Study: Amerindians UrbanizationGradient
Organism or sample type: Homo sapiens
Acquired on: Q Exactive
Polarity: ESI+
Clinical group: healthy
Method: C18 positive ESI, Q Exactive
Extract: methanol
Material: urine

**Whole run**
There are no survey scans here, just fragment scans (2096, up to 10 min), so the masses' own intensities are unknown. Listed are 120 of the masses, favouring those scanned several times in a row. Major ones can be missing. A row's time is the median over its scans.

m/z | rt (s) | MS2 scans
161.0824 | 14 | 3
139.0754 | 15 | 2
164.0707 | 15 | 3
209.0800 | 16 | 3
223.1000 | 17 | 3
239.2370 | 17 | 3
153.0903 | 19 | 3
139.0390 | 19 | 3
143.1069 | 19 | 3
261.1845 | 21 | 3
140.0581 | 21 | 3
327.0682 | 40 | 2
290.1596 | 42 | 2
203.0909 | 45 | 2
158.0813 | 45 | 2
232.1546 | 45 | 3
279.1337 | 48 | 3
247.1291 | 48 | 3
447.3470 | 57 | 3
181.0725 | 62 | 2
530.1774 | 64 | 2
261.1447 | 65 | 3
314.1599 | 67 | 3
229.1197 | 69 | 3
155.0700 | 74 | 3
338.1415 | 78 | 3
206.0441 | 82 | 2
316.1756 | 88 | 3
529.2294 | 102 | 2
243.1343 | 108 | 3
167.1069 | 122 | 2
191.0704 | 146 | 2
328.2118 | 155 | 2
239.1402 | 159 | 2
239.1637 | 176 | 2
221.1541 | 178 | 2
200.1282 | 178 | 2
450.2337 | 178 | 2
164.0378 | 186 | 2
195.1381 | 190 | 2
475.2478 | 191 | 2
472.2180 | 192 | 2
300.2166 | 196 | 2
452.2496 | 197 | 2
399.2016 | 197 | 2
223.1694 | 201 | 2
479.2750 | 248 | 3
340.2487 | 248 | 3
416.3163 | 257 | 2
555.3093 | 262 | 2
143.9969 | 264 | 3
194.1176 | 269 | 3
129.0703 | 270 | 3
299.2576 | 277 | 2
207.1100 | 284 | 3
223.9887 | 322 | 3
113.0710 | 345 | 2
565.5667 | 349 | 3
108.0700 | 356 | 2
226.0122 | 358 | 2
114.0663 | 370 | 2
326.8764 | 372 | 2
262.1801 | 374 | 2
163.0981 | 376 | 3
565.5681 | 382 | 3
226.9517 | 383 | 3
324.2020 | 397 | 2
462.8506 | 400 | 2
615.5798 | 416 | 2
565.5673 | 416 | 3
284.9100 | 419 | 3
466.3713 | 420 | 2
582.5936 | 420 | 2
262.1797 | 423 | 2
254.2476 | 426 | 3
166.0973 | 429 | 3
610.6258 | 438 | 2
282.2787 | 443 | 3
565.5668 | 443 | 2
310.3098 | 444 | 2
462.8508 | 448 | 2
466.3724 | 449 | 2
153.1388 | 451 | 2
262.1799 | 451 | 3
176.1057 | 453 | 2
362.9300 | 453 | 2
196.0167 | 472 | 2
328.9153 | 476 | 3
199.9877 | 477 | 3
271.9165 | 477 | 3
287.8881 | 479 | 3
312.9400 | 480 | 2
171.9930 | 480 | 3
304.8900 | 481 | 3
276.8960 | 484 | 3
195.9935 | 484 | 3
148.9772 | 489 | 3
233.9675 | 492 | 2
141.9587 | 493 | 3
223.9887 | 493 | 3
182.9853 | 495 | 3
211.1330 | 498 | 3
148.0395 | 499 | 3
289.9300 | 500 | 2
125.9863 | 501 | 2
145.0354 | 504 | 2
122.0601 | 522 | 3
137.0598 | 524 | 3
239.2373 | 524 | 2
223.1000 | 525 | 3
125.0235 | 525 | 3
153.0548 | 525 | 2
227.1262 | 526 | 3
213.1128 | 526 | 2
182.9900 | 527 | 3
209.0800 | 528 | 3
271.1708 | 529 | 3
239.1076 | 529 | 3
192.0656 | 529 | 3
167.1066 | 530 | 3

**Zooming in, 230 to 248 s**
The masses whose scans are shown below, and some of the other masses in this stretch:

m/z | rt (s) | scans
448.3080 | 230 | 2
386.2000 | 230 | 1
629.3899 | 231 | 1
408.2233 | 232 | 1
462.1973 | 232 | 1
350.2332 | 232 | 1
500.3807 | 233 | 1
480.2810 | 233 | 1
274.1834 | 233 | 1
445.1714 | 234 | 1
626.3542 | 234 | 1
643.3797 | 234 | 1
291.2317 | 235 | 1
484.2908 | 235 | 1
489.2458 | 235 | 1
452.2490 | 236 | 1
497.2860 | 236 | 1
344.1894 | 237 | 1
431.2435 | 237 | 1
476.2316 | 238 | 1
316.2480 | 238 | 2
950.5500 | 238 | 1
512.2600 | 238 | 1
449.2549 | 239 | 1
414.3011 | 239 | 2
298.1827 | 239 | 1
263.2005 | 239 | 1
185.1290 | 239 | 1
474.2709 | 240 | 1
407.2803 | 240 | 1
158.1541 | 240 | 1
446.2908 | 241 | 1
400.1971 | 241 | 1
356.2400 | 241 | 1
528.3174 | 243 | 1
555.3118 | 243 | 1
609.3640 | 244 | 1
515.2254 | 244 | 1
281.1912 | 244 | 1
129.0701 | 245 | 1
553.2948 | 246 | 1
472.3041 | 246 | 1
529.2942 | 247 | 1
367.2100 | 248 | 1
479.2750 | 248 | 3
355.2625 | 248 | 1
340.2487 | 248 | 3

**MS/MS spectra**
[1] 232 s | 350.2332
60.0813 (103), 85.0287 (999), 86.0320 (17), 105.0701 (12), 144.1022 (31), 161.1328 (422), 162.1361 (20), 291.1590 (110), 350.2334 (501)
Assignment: Ion formula C20H32NO4+; adduct and structure open. Class: Fatty Acyls.
Peaks: m/z 60.0813 C3H10N+; m/z 85.0287 C4H5O2+; m/z 161.1328 C12H17+; m/z 291.1590 C17H23O4+; m/z 350.2334 precursor

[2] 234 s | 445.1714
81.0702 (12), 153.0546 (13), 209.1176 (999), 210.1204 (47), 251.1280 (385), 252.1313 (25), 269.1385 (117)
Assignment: Likely formula C20H28O11 ([M+H]+, ion C20H29O11+).
Peaks: m/z 209.1176 C12H17O3+; m/z 251.1280 C14H19O4+; m/z 269.1385 C14H21O5+
Ranked candidates for C20H28O11 [M+H]+: CCCCCc1oc(CCC(=O)OC2OC(C(=O)O)C(O)C(O)C2O)c(C(=O)O)c1C (in silico) 11%; not listed 89%

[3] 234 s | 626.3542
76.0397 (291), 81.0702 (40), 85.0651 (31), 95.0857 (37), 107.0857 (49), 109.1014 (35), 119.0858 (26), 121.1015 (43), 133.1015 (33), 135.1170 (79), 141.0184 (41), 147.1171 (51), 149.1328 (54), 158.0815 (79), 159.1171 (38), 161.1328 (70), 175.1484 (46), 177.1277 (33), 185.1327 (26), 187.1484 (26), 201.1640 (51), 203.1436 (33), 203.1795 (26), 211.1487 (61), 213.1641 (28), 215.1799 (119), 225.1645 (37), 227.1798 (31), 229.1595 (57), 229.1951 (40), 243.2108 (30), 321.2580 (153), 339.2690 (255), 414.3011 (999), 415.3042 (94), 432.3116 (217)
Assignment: Likely formula C32H51NO11 ([M+H]+, ion C32H52NO11+). Class: Steroids and steroid derivatives.
Peaks: m/z 76.0397 C2H6NO2+; m/z 81.0702 C6H9+; m/z 107.0857 C8H11+; m/z 121.1015 C9H13+; m/z 135.1170 C10H15+; m/z 141.0184 C6H5O4+; m/z 147.1171 C11H15+; m/z 149.1328 C11H17+; m/z 158.0815 C7H12NO3+; m/z 161.1328 C12H17+; m/z 175.1484 C13H19+; m/z 201.1640 C15H21+; m/z 211.1487 C16H19+; m/z 215.1799 C16H23+; m/z 229.1595 C16H21O+; m/z 321.2580 C24H33+; m/z 339.2690 C24H35O+; m/z 414.3011 C26H40NO3+; m/z 432.3116 C26H42NO4+
Ranked candidates for C32H51NO11 [M+H]+: Glycochenodeoxycholic acid 3-glucuronide, CC(CCC(=O)NCC(=O)O)C1CCC2C3C(O)CC4CC(OC5OC(C(=O)O)C(O)C(O)C5O)CCC4(C)C3CCC12C 17%; CC(CCC(=O)NCC(=O)O)C1CCC2C3CCC4CC(OC5OC(C(=O)O)C(O)C(O)C5O)CCC4(C)C3CC(O)C12C (in silico) 12%; not listed 71%

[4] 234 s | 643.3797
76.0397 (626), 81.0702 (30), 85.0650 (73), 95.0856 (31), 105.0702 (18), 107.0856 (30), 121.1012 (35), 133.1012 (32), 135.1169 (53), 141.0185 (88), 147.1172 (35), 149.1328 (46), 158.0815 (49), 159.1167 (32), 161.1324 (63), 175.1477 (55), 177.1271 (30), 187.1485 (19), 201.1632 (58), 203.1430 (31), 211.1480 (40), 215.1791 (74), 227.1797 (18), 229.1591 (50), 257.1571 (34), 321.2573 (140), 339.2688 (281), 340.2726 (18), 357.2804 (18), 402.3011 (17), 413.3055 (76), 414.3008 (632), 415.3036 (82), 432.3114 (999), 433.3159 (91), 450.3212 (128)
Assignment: Appears at about the same time as scan 3, and the two masses fit one molecule, C32H51NO11, as [M+H]+ there and [M+NH4]+ here. Tentatively Glycochenodeoxycholic acid 3-glucuronide, CC(CCC(=O)NCC(=O)O)C1CCC2C3C(O)CC4CC(OC5OC(C(=O)O)C(O)C(O)C5O)CCC4(C)C3CCC12C or a related isomer (C32H51NO11, [M+NH4]+). Class: Steroids and steroid derivatives.
Peaks: m/z 76.0397 C2H6NO2+; m/z 85.0650 C5H9O+; m/z 135.1169 C10H15+; m/z 141.0185 C6H5O4+; m/z 149.1328 C11H17+; m/z 158.0815 C7H12NO3+; m/z 161.1324 C12H17+; m/z 175.1477 C13H19+; m/z 201.1632 C15H21+; m/z 211.1480 C16H19+; m/z 215.1791 C16H23+; m/z 229.1591 C16H21O+; m/z 321.2573 C24H33+; m/z 339.2688 C24H35O+; m/z 413.3055 C27H41O3+; m/z 414.3008 C26H40NO3+; m/z 432.3114 C26H42NO4+; m/z 450.3212 C26H44NO5+
Ranked candidates for C32H51NO11 [M+NH4]+: Glycochenodeoxycholic acid 3-glucuronide, CC(CCC(=O)NCC(=O)O)C1CCC2C3C(O)CC4CC(OC5OC(C(=O)O)C(O)C(O)C5O)CCC4(C)C3CCC12C 33%; not listed 67%

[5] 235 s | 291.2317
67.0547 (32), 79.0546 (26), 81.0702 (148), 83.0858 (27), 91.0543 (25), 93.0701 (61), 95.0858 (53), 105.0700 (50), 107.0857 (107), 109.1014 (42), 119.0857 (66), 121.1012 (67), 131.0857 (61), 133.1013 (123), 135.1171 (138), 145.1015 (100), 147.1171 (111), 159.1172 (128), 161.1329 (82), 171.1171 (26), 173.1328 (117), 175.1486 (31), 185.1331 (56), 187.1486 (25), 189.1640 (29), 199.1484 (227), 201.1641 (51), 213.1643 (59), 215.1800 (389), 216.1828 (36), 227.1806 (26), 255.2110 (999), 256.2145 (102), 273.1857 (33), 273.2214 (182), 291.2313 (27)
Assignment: Ion formula C19H31O2+; adduct and structure open. Class: Steroids and steroid derivatives.
Peaks: m/z 81.0702 C6H9+; m/z 93.0701 C7H9+; m/z 95.0858 C7H11+; m/z 105.0700 C8H9+; m/z 107.0857 C8H11+; m/z 109.1014 C8H13+; m/z 119.0857 C9H11+; m/z 121.1012 C9H13+; m/z 131.0857 C10H11+; m/z 133.1013 C10H13+; m/z 135.1171 C10H15+; m/z 145.1015 C11H13+; m/z 147.1171 C11H15+; m/z 159.1172 C12H15+; m/z 161.1329 C12H17+; m/z 173.1328 C13H17+; m/z 201.1641 C15H21+; m/z 213.1643 C16H21+; m/z 215.1800 C16H23+; m/z 255.2110 C19H27+; m/z 273.2214 C19H29O+; m/z 291.2313 precursor

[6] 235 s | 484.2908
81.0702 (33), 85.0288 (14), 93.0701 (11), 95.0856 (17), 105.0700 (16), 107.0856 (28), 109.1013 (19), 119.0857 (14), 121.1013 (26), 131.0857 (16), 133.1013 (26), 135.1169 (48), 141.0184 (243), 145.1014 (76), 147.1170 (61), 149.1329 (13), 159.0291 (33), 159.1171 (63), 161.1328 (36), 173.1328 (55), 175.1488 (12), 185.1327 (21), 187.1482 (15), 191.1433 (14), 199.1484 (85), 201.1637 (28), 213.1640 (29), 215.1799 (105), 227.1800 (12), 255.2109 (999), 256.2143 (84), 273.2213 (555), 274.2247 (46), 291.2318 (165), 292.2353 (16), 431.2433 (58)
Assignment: Likely Androsterone glucuronide, CC12CCC3C(CCC4CC(OC5OC(C(=O)O)C(O)C(O)C5O)CCC43C)C1CCC2=O or a close isomer (C25H38O8, [M+NH4]+). Class: Steroids and steroid derivatives.
Peaks: m/z 135.1169 C10H15+; m/z 141.0184 C6H5O4+; m/z 145.1014 C11H13+; m/z 147.1170 C11H15+; m/z 159.1171 C12H15+; m/z 173.1328 C13H17+; m/z 199.1484 C15H19+; m/z 215.1799 C16H23+; m/z 255.2109 C19H27+; m/z 273.2213 C19H29O+; m/z 291.2318 C19H31O2+; m/z 431.2433 C25H35O6+

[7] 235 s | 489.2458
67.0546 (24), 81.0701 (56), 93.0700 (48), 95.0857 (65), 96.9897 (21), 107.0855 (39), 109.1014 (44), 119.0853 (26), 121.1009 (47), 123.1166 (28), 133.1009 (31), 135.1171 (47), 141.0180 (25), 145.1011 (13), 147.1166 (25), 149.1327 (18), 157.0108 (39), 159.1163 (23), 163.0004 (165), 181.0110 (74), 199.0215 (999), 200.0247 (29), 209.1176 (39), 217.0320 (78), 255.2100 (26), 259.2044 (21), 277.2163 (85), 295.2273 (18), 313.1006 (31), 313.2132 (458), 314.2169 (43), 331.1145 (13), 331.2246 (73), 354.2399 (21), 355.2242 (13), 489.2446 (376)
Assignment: Comes out with scan 6, and together they fit one molecule, C25H38O8, as [M+NH4]+ there and [M+Na]+ here. [M+Na]+ of C25H38O8: Androsterone glucuronide, CC12CCC3C(CCC4CC(OC5OC(C(=O)O)C(O)C(O)C5O)CCC43C)C1CCC2=O, or an isomer much like it. Class: Steroids and steroid derivatives.
Peaks: m/z 81.0701 C6H9+; m/z 93.0700 C7H9+; m/z 95.0857 C7H11+; m/z 109.1014 C8H13+; m/z 121.1009 C9H13+; m/z 135.1171 C10H15+; m/z 163.0004 C6H4NaO4+; m/z 181.0110 C6H6NaO5+; m/z 199.0215 C6H8NaO6+; m/z 217.0320 C6H10NaO7+; m/z 277.2163 C18H29O2+; m/z 313.2132 C19H30NaO2+; m/z 331.2246 C19H32NaO3+; m/z 489.2446 precursor
Ranked candidates for C25H38O8 [M+Na]+: Androsterone glucuronide, CC12CCC3C(CCC4CC(OC5OC(C(=O)O)C(O)C(O)C5O)CCC43C)C1CCC2=O 49%; 5alpha-dihydrotestosterone 17-O-(beta-glucuronate), CC12CCC(=O)CC1CCC1C2CCC2(C)C(OC3OC(C(=O)O)C(O)C(O)C3O)CCC12 5%; not listed 46%

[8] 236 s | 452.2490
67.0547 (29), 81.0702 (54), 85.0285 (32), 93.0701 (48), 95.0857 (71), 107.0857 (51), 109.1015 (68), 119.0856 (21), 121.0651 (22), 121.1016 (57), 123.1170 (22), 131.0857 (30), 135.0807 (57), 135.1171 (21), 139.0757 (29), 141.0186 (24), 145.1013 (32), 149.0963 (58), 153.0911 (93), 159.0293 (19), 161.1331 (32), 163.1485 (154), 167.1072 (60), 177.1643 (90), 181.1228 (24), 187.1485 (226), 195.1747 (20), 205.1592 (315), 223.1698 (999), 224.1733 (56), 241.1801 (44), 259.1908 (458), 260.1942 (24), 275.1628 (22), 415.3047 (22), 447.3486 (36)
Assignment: Likely formula C20H34O10 ([M+NH4]+, ion C20H38NO10+). Class: Fatty Acyls.
Peaks: m/z 81.0702 C6H9+; m/z 93.0701 C7H9+; m/z 95.0857 C7H11+; m/z 107.0857 C8H11+; m/z 109.1015 C8H13+; m/z 121.1016 C9H13+; m/z 135.0807 C9H11O+; m/z 149.0963 C10H13O+; m/z 153.0911 C9H13O2+; m/z 163.1485 C12H19+; m/z 167.1072 C10H15O2+; m/z 177.1643 C13H21+; m/z 187.1485 C14H19+; m/z 205.1592 C14H21O+; m/z 223.1698 C14H23O2+; m/z 241.1801 C14H25O3+; m/z 259.1908 C14H27O4+

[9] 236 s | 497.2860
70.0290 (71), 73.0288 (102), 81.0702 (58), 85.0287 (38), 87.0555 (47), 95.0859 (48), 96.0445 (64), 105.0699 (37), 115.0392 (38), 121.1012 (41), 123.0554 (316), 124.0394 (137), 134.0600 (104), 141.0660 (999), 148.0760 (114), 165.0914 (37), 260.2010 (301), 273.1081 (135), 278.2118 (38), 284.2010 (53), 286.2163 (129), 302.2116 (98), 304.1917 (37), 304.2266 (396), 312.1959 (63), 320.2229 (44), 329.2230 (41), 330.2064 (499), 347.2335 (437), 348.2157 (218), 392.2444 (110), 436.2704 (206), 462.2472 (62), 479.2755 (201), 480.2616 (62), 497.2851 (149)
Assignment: Ion formula C25H41N2O8+; adduct and structure open.
Peaks: m/z 70.0290 C3H4NO+; m/z 73.0288 C3H5O2+; m/z 81.0702 C6H9+; m/z 87.0555 C3H7N2O+; m/z 95.0859 C7H11+; m/z 96.0445 C5H6NO+; m/z 121.1012 C9H13+; m/z 123.0554 C6H7N2O+; m/z 124.0394 C6H6NO2+; m/z 134.0600 C8H8NO+; m/z 141.0660 C6H9N2O2+; m/z 148.0760 C9H10NO+; m/z 260.2010 C17H26NO+; m/z 273.1081 C11H17N2O6+; m/z 284.2010 C19H26NO+; m/z 286.2163 C19H28NO+; m/z 302.2116 C19H28NO2+; m/z 304.2266 C19H30NO2+; m/z 320.2229 C19H30NO3+; m/z 329.2230 C20H29N2O2+; m/z 330.2064 C20H28NO3+; m/z 347.2335 C20H31N2O3+; m/z 348.2157 C20H30NO4+; m/z 392.2444 C22H34NO5+; m/z 436.2704 C24H38NO6+; m/z 462.2472 C25H36NO7+; m/z 479.2755 C25H39N2O7+; m/z 480.2616 C25H38NO8+; m/z 497.2851 precursor

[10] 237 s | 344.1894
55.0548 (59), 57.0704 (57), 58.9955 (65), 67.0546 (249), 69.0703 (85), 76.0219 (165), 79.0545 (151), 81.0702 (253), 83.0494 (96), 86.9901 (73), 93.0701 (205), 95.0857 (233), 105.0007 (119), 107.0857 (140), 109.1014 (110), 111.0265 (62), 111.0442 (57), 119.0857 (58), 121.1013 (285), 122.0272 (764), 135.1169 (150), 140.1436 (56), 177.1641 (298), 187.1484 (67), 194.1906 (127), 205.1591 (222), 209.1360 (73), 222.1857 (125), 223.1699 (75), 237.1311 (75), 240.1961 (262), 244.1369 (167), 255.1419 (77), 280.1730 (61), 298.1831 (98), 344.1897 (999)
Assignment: Ion formula C17H30NO4S+; adduct and structure open. Class: Carboxylic acids and derivatives.
Peaks: m/z 55.0548 C4H7+; m/z 57.0704 C4H9+; m/z 58.9955 C2H3S+; m/z 67.0546 C5H7+; m/z 69.0703 C5H9+; m/z 76.0219 C2H6NS+; m/z 79.0545 C6H7+; m/z 81.0702 C6H9+; m/z 83.0494 C5H7O+; m/z 86.9901 C3H3OS+; m/z 93.0701 C7H9+; m/z 95.0857 C7H11+; m/z 105.0007 C3H5O2S+; m/z 107.0857 C8H11+; m/z 109.1014 C8H13+; m/z 111.0265 C6H7S+; m/z 111.0442 C6H7O2+; m/z 119.0857 C9H11+; m/z 121.1013 C9H13+; m/z 122.0272 C3H8NO2S+; m/z 135.1169 C10H15+; m/z 140.1436 C9H18N+; m/z 177.1641 C13H21+; m/z 187.1484 C14H19+; m/z 194.1906 C13H24N+; m/z 205.1591 C14H21O+; m/z 209.1360 C13H21S+; m/z 222.1857 C14H24NO+; m/z 223.1699 C14H23O2+; m/z 237.1311 C14H21OS+; m/z 240.1961 C14H26NO2+; m/z 244.1369 C12H22NO2S+; m/z 255.1419 C14H23O2S+; m/z 280.1730 C16H26NOS+; m/z 298.1831 C16H28NO2S+; m/z 344.1897 precursor

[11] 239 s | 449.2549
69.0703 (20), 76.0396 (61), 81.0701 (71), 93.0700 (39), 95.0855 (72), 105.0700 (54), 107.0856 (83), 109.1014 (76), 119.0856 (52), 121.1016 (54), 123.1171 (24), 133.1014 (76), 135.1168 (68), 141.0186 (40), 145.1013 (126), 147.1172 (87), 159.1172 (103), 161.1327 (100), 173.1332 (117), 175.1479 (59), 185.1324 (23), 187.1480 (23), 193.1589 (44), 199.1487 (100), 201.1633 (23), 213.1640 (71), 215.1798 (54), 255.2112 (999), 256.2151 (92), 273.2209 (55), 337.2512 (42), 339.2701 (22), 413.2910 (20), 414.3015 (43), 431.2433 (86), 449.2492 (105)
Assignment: Tentatively Androsterone glucuronide, CC12CCC3C(CCC4CC(OC5OC(C(=O)O)C(O)C(O)C5O)CCC43C)C1CCC2=O or a related isomer (C25H38O8, [M+H-H2O]+). Class: Steroids and steroid derivatives.
Peaks: m/z 81.0701 C6H9+; m/z 95.0855 C7H11+; m/z 105.0700 C8H9+; m/z 107.0856 C8H11+; m/z 109.1014 C8H13+; m/z 119.0856 C9H11+; m/z 121.1016 C9H13+; m/z 133.1014 C10H13+; m/z 135.1168 C10H15+; m/z 145.1013 C11H13+; m/z 147.1172 C11H15+; m/z 159.1172 C12H15+; m/z 161.1327 C12H17+; m/z 173.1332 C13H17+; m/z 175.1479 C13H19+; m/z 193.1589 C13H21O+; m/z 199.1487 C15H19+; m/z 213.1640 C16H21+; m/z 215.1798 C16H23+; m/z 255.2112 C19H27+; m/z 273.2209 C19H29O+; m/z 431.2433 C25H35O6+; m/z 449.2492 precursor

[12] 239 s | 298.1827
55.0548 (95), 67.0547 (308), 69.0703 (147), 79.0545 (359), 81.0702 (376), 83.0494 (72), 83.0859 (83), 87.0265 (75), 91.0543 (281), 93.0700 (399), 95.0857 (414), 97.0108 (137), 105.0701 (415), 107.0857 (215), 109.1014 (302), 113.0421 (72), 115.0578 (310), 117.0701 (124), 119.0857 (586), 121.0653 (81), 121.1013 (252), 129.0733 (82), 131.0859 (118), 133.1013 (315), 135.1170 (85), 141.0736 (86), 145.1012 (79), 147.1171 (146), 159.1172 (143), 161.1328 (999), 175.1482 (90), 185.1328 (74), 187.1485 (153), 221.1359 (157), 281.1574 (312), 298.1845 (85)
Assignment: Precursor loses NH3 to 281.1574. Tentative formulas, best first: C16H28NO2S+ 0.85. Assuming C16H28NO2S+: fragment formulas: 281.1574 C16H25O2S+, 187.1485 C14H19+, 185.1328 C14H17+, 175.1482 C13H19+, 161.1328 C12H17+, 159.1172 C12H15+, 147.1171 C11H15+, 145.1012 C11H13+, 141.0736 C8H13S+, 135.1170 C10H15+, 133.1013 C10H13+, 131.0859 C10H11+, 129.0733 C7H13S+, 121.1013 C9H13+, 121.0653 C8H9O+, 119.0857 C9H11+, 117.0701 C9H9+, 115.0578 C6H11S+, 113.0421 C6H9S+, 109.1014 C8H13+, 107.0857 C8H11+, 105.0701 C8H9+, 97.0108 C5H5S+, 95.0857 C7H11+, 93.0700 C7H9+, 91.0543 C7H7+, 87.0265 C4H7S+, 83.0859 C6H11+, 83.0494 C5H7O+, 81.0702 C6H9+, 79.0545 C6H7+, 69.0703 C5H9+, 67.0547 C5H7+, 55.0548 C4H7+.

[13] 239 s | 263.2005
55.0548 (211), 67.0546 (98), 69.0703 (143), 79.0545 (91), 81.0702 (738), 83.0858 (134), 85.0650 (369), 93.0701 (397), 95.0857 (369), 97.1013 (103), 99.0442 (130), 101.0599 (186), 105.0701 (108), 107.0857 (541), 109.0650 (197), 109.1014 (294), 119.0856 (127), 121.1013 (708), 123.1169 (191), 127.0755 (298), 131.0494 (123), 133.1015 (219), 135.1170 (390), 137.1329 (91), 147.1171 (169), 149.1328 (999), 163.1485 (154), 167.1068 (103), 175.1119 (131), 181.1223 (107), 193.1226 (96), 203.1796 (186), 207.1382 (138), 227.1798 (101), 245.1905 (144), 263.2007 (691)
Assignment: Ion formula C17H27O2+; adduct and structure open.
Peaks: m/z 55.0548 C4H7+; m/z 67.0546 C5H7+; m/z 69.0703 C5H9+; m/z 79.0545 C6H7+; m/z 81.0702 C6H9+; m/z 83.0858 C6H11+; m/z 85.0650 C5H9O+; m/z 93.0701 C7H9+; m/z 95.0857 C7H11+; m/z 97.1013 C7H13+; m/z 99.0442 C5H7O2+; m/z 101.0599 C5H9O2+; m/z 105.0701 C8H9+; m/z 107.0857 C8H11+; m/z 109.0650 C7H9O+; m/z 109.1014 C8H13+; m/z 119.0856 C9H11+; m/z 121.1013 C9H13+; m/z 123.1169 C9H15+; m/z 127.0755 C7H11O2+; m/z 131.0494 C9H7O+; m/z 133.1015 C10H13+; m/z 135.1170 C10H15+; m/z 137.1329 C10H17+; m/z 147.1171 C11H15+; m/z 149.1328 C11H17+; m/z 163.1485 C12H19+; m/z 167.1068 C10H15O2+; m/z 175.1119 C12H15O+; m/z 181.1223 C11H17O2+; m/z 193.1226 C12H17O2+; m/z 203.1796 C15H23+; m/z 207.1382 C13H19O2+; m/z 227.1798 C17H23+; m/z 245.1905 C17H25O+; m/z 263.2007 precursor

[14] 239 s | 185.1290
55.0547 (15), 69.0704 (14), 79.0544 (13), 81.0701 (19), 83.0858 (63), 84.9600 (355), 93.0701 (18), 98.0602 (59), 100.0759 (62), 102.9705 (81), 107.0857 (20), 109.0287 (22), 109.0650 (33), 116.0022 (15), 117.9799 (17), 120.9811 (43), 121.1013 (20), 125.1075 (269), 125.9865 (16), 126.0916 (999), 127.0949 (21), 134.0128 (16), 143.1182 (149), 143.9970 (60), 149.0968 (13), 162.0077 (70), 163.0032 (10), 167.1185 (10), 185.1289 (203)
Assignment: Likely formula C9H16N2O2 ([M+H]+, ion C9H17N2O2+).
Peaks: m/z 83.0858 C6H11+; m/z 98.0602 C5H8NO+; m/z 100.0759 C5H10NO+; m/z 125.1075 C7H13N2+; m/z 126.0916 C7H12NO+; m/z 143.1182 C7H15N2O+; m/z 185.1289 precursor
Ranked candidates for C9H16N2O2 [M+H]+: N-[3-(2-oxopyrrolidin-1-yl)propyl]acetamide, CC(=O)NCCCN1CCCC1=O 51%; not listed 49%

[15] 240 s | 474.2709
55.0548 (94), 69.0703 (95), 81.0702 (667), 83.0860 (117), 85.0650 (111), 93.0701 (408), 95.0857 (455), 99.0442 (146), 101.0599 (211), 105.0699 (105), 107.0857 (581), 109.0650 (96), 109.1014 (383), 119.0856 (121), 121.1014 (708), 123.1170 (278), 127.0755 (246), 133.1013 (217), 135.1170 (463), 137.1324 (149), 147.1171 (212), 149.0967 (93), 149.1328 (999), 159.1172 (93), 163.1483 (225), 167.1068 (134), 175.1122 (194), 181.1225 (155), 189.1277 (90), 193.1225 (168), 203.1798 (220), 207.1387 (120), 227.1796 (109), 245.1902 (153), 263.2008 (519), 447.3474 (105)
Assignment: Likely formula C23H36O9 ([M+NH4]+, ion C23H40NO9+).
Peaks: m/z 55.0548 C4H7+; m/z 69.0703 C5H9+; m/z 81.0702 C6H9+; m/z 83.0860 C6H11+; m/z 85.0650 C5H9O+; m/z 93.0701 C7H9+; m/z 95.0857 C7H11+; m/z 99.0442 C5H7O2+; m/z 101.0599 C5H9O2+; m/z 105.0699 C8H9+; m/z 107.0857 C8H11+; m/z 109.0650 C7H9O+; m/z 109.1014 C8H13+; m/z 119.0856 C9H11+; m/z 121.1014 C9H13+; m/z 123.1170 C9H15+; m/z 127.0755 C7H11O2+; m/z 133.1013 C10H13+; m/z 135.1170 C10H15+; m/z 137.1324 C10H17+; m/z 147.1171 C11H15+; m/z 149.0967 C10H13O+; m/z 149.1328 C11H17+; m/z 159.1172 C12H15+; m/z 163.1483 C12H19+; m/z 167.1068 C10H15O2+; m/z 175.1122 C12H15O+; m/z 181.1225 C11H17O2+; m/z 189.1277 C13H17O+; m/z 193.1225 C12H17O2+; m/z 203.1798 C15H23+; m/z 207.1387 C13H19O2+; m/z 227.1796 C17H23+; m/z 245.1902 C17H25O+; m/z 263.2008 C17H27O2+

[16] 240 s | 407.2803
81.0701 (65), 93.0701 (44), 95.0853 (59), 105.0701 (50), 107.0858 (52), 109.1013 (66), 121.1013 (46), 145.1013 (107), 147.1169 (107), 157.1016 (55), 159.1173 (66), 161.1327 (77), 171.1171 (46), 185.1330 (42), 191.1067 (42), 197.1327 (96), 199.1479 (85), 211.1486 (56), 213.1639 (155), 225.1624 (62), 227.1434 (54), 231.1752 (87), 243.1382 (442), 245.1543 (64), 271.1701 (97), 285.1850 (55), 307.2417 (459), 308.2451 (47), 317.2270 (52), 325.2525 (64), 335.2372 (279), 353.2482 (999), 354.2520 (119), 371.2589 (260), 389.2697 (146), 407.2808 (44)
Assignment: C24H38O5, seen as [M+H]+. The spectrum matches 3-alpha-7-beta-12-keto, CC(CCC(=O)O)C1CCC2C3C(O)CC4CC(O)CCC4(C)C3CC(=O)C12C (MSI level 2). Regioisomers cannot be ruled out by MS2. (Steroids and steroid derivatives).
Peaks: m/z 81.0701 C6H9+; m/z 93.0701 C7H9+; m/z 95.0853 C7H11+; m/z 105.0701 C8H9+; m/z 107.0858 C8H11+; m/z 109.1013 C8H13+; m/z 121.1013 C9H13+; m/z 145.1013 C11H13+; m/z 147.1169 C11H15+; m/z 157.1016 C12H13+; m/z 159.1173 C12H15+; m/z 161.1327 C12H17+; m/z 171.1171 C13H15+; m/z 185.1330 C14H17+; m/z 191.1067 C12H15O2+; m/z 197.1327 C15H17+; m/z 199.1479 C15H19+; m/z 211.1486 C16H19+; m/z 213.1639 C16H21+; m/z 231.1752 C16H23O+; m/z 245.1543 C16H21O2+; m/z 307.2417 C23H31+; m/z 317.2270 C24H29+; m/z 325.2525 C23H33O+; m/z 335.2372 C24H31O+; m/z 353.2482 C24H33O2+; m/z 371.2589 C24H35O3+; m/z 389.2697 C24H37O4+; m/z 407.2808 precursor

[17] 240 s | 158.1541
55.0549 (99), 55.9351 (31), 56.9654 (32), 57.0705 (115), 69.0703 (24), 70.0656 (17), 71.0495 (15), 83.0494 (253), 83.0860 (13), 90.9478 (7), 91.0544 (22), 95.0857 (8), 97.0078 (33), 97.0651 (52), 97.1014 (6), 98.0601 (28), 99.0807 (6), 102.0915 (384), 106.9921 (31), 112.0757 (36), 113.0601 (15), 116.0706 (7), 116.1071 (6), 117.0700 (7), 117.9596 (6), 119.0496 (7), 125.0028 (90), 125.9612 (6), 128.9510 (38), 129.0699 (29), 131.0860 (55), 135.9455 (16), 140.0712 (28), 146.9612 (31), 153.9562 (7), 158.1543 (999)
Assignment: Likely formula C9H19NO ([M+H]+, ion C9H20NO+).
Peaks: m/z 55.0549 C4H7+; m/z 57.0705 C4H9+; m/z 69.0703 C5H9+; m/z 70.0656 C4H8N+; m/z 83.0494 C5H7O+; m/z 102.0915 C5H12NO+; m/z 158.1543 precursor

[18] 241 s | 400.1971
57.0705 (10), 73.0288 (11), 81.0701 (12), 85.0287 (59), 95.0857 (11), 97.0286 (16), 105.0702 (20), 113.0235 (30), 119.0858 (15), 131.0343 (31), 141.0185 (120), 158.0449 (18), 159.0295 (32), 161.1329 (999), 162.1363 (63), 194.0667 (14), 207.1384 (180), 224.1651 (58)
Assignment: Likely CC(C)Cc1ccc(C(C)C(=O)OC2OC(C(=O)O)C(O)C(O)C2O)cc1 or a close isomer (C19H26O8, [M+NH4]+). Class: Organooxygen compounds.
Peaks: m/z 85.0287 C4H5O2+; m/z 141.0185 C6H5O4+; m/z 161.1329 C12H17+; m/z 207.1384 C13H19O2+; m/z 224.1651 C13H22NO2+

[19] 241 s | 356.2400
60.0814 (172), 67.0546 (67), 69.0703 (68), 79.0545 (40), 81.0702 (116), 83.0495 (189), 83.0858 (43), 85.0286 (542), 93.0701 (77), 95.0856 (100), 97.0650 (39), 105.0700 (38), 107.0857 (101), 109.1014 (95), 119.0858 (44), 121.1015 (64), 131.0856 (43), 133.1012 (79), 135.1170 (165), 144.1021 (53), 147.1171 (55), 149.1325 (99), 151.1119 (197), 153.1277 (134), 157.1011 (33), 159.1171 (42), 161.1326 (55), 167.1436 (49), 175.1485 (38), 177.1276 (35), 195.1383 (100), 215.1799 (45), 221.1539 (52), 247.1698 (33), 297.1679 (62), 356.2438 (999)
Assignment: Precursor loses C3H9N to 297.1679. Small ions: 161.1326 C12H17+, 159.1171 C12H15+, 157.1011 C12H13+, 153.1277 C10H17O+, 151.1119 C10H15O+, 149.1325 C11H17+, 147.1171 C11H15+, 144.1021 C7H14NO2+, 135.1170 C10H15+, 133.1012 C10H13+, 131.0856 C10H11+, 121.1015 C9H13+, 119.0858 C9H11+, 109.1014 C8H13+, 107.0857 C8H11+, 105.0700 C8H9+, 97.0650 C6H9O+, 95.0856 C7H11+, 93.0701 C7H9+, 85.0286 C4H5O2+, 83.0858 C6H11+, 83.0495 C5H7O+, 81.0702 C6H9+, 79.0545 C6H7+, 69.0703 C5H9+, 67.0546 C5H7+, 60.0814 C3H10N+. Commonly read as 85.0286 (the acylcarnitine marker), though other structures fit.

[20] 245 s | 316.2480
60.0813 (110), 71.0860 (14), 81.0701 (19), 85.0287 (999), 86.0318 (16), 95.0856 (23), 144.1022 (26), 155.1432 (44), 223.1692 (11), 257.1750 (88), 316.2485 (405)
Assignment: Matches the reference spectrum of CAR 10:0: C17H33NO4, ion [M+H]+. The spectrum gives chain length, not branching or attachment site. Compound class: acylcarnitine.
Peaks: m/z 60.0813 C3H10N+; m/z 71.0860 C5H11+; m/z 81.0701 C6H9+; m/z 85.0287 C4H5O2+; m/z 95.0856 C7H11+; m/z 144.1022 C7H14NO2+; m/z 155.1432 C10H19O+; m/z 257.1750 C14H25O4+; m/z 316.2485 precursor

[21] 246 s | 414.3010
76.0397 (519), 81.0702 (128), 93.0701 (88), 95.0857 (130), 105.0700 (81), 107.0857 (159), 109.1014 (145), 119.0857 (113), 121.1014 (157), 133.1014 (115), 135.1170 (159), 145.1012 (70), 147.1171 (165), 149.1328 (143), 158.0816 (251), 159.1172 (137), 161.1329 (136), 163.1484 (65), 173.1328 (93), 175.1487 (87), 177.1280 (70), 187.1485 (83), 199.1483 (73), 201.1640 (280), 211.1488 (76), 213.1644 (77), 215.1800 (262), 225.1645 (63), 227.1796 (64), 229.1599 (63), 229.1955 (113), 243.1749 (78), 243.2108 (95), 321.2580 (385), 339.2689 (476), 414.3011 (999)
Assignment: Ion formula C26H40NO3+; adduct and structure open. Class: Steroids and steroid derivatives.
Peaks: m/z 76.0397 C2H6NO2+; m/z 81.0702 C6H9+; m/z 93.0701 C7H9+; m/z 95.0857 C7H11+; m/z 105.0700 C8H9+; m/z 107.0857 C8H11+; m/z 109.1014 C8H13+; m/z 119.0857 C9H11+; m/z 121.1014 C9H13+; m/z 133.1014 C10H13+; m/z 135.1170 C10H15+; m/z 145.1012 C11H13+; m/z 147.1171 C11H15+; m/z 149.1328 C11H17+; m/z 158.0816 C7H12NO3+; m/z 159.1172 C12H15+; m/z 161.1329 C12H17+; m/z 163.1484 C12H19+; m/z 173.1328 C13H17+; m/z 175.1487 C13H19+; m/z 177.1280 C12H17O+; m/z 187.1485 C14H19+; m/z 199.1483 C15H19+; m/z 201.1640 C15H21+; m/z 211.1488 C16H19+; m/z 213.1644 C16H21+; m/z 215.1800 C16H23+; m/z 225.1645 C17H21+; m/z 227.1796 C17H23+; m/z 229.1599 C16H21O+; m/z 229.1955 C17H25+; m/z 243.1749 C17H23O+; m/z 243.2108 C18H27+; m/z 321.2580 C24H33+; m/z 339.2689 C24H35O+; m/z 414.3011 precursor

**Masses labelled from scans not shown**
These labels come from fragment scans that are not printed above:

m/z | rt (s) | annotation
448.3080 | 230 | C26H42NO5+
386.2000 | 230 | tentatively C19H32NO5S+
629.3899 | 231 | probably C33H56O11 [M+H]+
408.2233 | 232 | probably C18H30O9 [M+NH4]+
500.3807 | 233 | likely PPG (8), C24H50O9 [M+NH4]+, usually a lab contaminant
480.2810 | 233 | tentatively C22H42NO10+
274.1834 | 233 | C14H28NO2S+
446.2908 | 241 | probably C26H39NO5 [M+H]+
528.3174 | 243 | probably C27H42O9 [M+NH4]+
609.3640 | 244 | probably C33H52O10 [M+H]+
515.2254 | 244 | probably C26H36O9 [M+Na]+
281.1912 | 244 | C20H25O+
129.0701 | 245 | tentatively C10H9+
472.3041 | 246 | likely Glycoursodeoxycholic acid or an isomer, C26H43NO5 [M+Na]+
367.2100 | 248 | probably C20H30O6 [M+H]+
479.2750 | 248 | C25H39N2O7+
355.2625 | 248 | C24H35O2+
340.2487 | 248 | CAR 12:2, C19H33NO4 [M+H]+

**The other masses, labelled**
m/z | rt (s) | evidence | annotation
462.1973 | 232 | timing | probably [M+NH4]+ of the molecule that gives 445.1714 (C20H28O11)
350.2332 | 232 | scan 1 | C20H32NO4+
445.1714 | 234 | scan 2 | probably C20H28O11 [M+H]+
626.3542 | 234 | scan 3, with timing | probably [M+H]+ of the molecule that gives 643.3797 (tentatively Glycochenodeoxycholic acid 3-glucuronide or an isomer)
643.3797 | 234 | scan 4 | tentatively Glycochenodeoxycholic acid 3-glucuronide or an isomer, C32H51NO11 [M+NH4]+
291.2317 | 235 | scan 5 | C19H31O2+
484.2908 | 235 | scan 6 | likely Androsterone glucuronide or an isomer, C25H38O8 [M+NH4]+
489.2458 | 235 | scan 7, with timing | probably [M+Na]+ of the molecule that gives 484.2908 (likely Androsterone glucuronide or an isomer)
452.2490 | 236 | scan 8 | probably C20H34O10 [M+NH4]+
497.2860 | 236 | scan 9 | C25H41N2O8+
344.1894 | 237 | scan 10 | C17H30NO4S+
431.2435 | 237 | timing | probably [M+H-2H2O]+ of the molecule that gives 484.2908 (likely Androsterone glucuronide or an isomer)
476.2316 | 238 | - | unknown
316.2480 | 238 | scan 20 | putatively CAR 10:0, C17H33NO4 [M+H]+
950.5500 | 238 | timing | probably [2M+NH4]+ of the molecule that gives 484.2908 (likely Androsterone glucuronide or an isomer)
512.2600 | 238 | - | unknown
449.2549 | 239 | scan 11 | tentatively Androsterone glucuronide or an isomer, C25H38O8 [M+H-H2O]+
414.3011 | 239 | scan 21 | C26H40NO3+
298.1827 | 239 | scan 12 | unknown
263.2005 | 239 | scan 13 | C17H27O2+
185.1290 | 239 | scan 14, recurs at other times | probably C9H16N2O2 [M+H]+ (perhaps background, or a peak's tail)
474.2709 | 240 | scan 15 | probably C23H36O9 [M+NH4]+
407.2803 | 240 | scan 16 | putatively 3-alpha-7-beta-12-keto, C24H38O5 [M+H]+
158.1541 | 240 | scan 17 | probably C9H19NO [M+H]+
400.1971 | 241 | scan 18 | likely CC(C)Cc1ccc(C(C)C(=O)OC2OC(C(=O)O)C(O)C(O)C2O)cc1 or an isomer, C19H26O8 [M+NH4]+
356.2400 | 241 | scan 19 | unknown
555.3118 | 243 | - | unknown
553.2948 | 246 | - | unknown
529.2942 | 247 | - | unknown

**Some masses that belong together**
- At 234 s, 2 masses probably come from one molecule, C20H28O11: 445.1714 [M+H]+ and 462.1973 [M+NH4]+.
- At 234 s, 2 masses probably come from one molecule, tentatively Glycochenodeoxycholic acid 3-glucuronide or an isomer (C32H51NO11): 643.3797 [M+NH4]+ and 626.3542 [M+H]+.
- At 235 s, 4 masses probably come from one molecule, likely Androsterone glucuronide or an isomer (C25H38O8): 484.2908 [M+NH4]+, 489.2458 [M+Na]+, 431.2435 [M+H-2H2O]+ and 950.5500 [2M+NH4]+.